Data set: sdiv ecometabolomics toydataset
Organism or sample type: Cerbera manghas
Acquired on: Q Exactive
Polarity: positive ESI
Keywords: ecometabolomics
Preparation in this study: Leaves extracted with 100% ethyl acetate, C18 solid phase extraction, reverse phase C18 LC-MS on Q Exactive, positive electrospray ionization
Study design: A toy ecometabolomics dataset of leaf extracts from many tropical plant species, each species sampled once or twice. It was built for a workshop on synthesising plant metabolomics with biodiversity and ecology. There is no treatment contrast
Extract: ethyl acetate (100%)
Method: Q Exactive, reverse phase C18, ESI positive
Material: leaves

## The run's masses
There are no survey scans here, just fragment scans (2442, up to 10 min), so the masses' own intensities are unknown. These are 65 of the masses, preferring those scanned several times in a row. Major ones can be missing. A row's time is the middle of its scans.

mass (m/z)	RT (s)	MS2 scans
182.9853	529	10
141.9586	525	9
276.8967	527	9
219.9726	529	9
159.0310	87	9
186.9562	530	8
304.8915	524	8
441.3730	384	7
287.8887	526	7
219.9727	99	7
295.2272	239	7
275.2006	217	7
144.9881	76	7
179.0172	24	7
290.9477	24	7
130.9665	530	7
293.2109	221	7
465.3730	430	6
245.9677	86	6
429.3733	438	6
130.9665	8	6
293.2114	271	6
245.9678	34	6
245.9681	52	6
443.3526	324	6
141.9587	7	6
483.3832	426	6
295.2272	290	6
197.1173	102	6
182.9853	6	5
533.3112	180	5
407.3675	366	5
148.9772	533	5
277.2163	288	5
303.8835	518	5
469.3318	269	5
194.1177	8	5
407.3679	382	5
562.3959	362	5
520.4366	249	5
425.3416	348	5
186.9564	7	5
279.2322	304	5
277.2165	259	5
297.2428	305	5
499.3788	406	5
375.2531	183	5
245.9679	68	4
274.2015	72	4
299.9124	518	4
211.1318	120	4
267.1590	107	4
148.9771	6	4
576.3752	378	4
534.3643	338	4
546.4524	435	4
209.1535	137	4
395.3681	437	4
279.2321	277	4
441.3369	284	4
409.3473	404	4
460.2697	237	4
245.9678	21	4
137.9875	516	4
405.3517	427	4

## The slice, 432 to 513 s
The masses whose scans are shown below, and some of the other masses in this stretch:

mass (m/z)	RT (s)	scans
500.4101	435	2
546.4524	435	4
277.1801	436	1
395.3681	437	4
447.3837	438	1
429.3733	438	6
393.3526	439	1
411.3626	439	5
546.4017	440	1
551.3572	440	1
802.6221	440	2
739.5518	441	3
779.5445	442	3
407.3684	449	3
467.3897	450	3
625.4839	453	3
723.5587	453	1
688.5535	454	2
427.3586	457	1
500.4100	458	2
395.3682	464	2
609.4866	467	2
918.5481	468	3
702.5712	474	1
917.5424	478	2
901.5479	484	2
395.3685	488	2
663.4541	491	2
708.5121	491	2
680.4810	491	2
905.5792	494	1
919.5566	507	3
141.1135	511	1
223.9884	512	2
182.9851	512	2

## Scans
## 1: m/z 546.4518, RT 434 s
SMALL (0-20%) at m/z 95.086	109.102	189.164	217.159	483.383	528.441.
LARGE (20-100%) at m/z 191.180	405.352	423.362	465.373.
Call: Ion C34H60NO4+, likely [M+NH4]+ of C34H56O4; structure open. Some main peaks are unassigned, so the spectrum may be mixed.

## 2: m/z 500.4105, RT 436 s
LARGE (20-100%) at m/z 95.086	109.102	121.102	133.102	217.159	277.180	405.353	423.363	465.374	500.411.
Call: Composition C32H54NO3+; not identified further. (p = 1.00). Class: Prenol lipids.
Assigned peaks:
  500.411 = precursor
  465.374 = C32H49O2+ (loss of H2O + NH3)
  423.363 = C30H47O+ (loss of C2H7NO2)
  405.353 = C30H45+
  277.180 = C17H25O3+
  217.159 = C15H21O+
  109.102 = C8H13+
  95.086 = C7H11+

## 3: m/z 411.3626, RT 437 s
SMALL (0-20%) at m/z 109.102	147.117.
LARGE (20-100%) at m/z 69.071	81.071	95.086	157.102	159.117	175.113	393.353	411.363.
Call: Composition C29H47O+; not identified further. (p = 1.00). Class: Steroids and steroid derivatives.
Assigned peaks:
  411.363 = precursor
  393.353 = C29H45+ (loss of H2O)
  175.113 = C12H15O+
  159.117 = C12H15+
  157.102 = C12H13+
  109.102 = C8H13+
  95.086 = C7H11+
  81.071 = C6H9+
  69.071 = C5H9+

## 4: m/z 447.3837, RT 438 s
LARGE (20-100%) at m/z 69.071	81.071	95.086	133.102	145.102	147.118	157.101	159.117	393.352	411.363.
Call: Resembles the [M+H]+ spectrum of cholestan-6-oxo-3,5-diol (LMST01010126) (CC(C)CCCC(C)C1CCC2C3CC(=O)C4(O)CC(O)CCC4(C)C3CCC12C, m/z 419.3520); the precursor differs by +C2H4. 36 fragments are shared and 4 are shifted. So [M+H]+ of C29H50O3.
Assigned peaks:
  411.363 = C29H47O+ (loss of 2 H2O)
  393.352 = C29H45+ (loss of 3 H2O)
  159.117 = C12H15+
  157.101 = C12H13+
  145.102 = C11H13+
  95.086 = C7H11+
  81.071 = C6H9+
  69.071 = C5H9+

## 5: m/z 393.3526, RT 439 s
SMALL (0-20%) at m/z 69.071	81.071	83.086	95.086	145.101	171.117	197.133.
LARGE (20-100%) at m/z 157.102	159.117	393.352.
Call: Tentative composition C29H45+. Another ion of the same compound would help confirm this. (p = 0.87).
Assigned peaks:
  393.352 = precursor
  197.133 = C15H17+
  171.117 = C13H15+
  159.117 = C12H15+
  157.102 = C12H13+
  145.101 = C11H13+
  95.086 = C7H11+
  83.086 = C6H11+
  81.071 = C6H9+
  69.071 = C5H9+

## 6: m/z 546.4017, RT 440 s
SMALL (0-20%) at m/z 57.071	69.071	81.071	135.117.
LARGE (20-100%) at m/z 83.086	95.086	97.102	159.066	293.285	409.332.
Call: Tentative formulas, best first: C29H56NO8+ 0.41. Fragments with one fitting formula: 97.102 C7H13+, 95.086 C7H11+, 83.086 C6H11+, 81.071 C6H9+, 69.071 C5H9+, 57.071 C4H9+.

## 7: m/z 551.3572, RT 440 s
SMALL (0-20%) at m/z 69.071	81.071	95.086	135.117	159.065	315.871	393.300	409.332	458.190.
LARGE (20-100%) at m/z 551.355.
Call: Tentative formulas, best first: C31H51O8+ 0.40. Fragments with one fitting formula: 95.086 C7H11+, 81.071 C6H9+, 69.071 C5H9+.

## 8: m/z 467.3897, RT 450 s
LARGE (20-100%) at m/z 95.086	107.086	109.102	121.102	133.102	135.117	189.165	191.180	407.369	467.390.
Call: Composition C32H51O2+; not identified further. (p = 1.00). Class: Prenol lipids.
Assigned peaks:
  467.390 = precursor
  407.369 = C30H47+ (loss of C2H4O2)
  191.180 = C14H23+
  189.165 = C14H21+
  109.102 = C8H13+
  107.086 = C8H11+
  95.086 = C7H11+

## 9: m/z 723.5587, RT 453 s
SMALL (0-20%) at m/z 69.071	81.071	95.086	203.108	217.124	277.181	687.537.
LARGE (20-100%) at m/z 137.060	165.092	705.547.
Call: Tentative formulas, best first: C46H75O6+ 0.71; C43H79O6S+ 0.13; C45H76N2O3P+ 0.09. The first would be C46H74O6 as [M+H]+. Assuming C46H75O6+: fragment formulas: 705.547 C46H73O5+, 687.537 C46H71O4+, 277.181 C17H25O3+, 217.124 C14H17O2+, 203.108 C13H15O2+, 165.092 C10H13O2+, 137.060 C8H9O2+, 95.086 C7H11+, 81.071 C6H9+, 69.071 C5H9+. Losses from the precursor: H2O to 705.547.

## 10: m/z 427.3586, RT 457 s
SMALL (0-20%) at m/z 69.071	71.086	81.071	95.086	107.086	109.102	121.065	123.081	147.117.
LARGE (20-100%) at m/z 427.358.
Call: Composition C29H47O2+; not identified further. (p = 1.00).
Assigned peaks:
  427.358 = precursor
  123.081 = C8H11O+
  121.065 = C8H9O+
  109.102 = C8H13+
  107.086 = C8H11+
  95.086 = C7H11+
  81.071 = C6H9+
  71.086 = C5H11+
  69.071 = C5H9+

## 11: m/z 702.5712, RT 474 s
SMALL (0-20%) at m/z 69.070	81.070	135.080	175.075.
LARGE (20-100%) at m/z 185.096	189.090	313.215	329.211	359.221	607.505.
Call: Fragments with one fitting formula: 81.070 C6H9+, 69.070 C5H9+.

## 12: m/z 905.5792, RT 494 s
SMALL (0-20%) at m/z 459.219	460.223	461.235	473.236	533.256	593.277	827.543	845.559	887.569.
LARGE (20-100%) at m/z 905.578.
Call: Losses from the precursor: H2O to 887.569, C2H4O2 to 845.559.

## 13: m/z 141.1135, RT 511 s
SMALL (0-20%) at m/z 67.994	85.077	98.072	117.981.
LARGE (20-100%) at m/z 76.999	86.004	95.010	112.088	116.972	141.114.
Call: Tentative composition C6H13N4+. Some main peaks are unassigned, so the spectrum may be mixed.

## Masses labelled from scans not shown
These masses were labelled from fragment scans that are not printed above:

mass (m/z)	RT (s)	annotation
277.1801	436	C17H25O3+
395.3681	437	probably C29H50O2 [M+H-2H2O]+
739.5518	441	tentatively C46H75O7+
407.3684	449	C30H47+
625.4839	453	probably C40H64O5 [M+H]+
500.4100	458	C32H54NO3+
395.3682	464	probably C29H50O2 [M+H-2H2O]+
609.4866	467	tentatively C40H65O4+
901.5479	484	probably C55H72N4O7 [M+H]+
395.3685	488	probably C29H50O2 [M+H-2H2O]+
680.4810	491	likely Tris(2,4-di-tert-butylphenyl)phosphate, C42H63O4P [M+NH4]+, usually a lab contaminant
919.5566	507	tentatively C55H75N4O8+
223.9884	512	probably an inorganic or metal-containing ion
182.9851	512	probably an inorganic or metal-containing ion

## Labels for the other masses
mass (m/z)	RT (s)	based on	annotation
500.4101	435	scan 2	C32H54NO3+
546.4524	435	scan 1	probably C34H56O4 [M+NH4]+ (the spectrum may be mixed)
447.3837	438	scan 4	probably C29H50O3 [M+H]+
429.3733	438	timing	probably [M+H-H2O]+ of the molecule that gives 447.3837 (C29H50O3)
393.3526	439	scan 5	tentatively C29H45+
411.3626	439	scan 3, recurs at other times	C29H47O+ (perhaps background, or a peak's tail)
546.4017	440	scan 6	unlabelled
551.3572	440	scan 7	unlabelled
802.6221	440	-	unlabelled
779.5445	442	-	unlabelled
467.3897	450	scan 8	C32H51O2+
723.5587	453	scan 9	unlabelled
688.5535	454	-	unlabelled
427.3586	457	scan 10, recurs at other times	C29H47O2+ (perhaps background, or a peak's tail)
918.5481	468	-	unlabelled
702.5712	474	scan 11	unlabelled
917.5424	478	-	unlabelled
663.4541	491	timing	probably [M+H]+ of the molecule that gives 680.4810 (likely Tris(2,4-di-tert-butylphenyl)phosphate), usually a lab contaminant
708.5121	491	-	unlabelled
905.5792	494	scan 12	unlabelled
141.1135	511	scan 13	tentatively C6H13N4+ (the spectrum may be mixed)

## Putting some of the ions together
- At 438 s, 2 masses probably come from one molecule, C29H50O3: 447.3837 [M+H]+ and 429.3733 [M+H-H2O]+.
- At 491 s, 2 masses probably come from one molecule, likely Tris(2,4-di-tert-butylphenyl)phosphate (C42H63O4P), usually a lab contaminant: 680.4810 [M+NH4]+ and 663.4541 [M+H]+.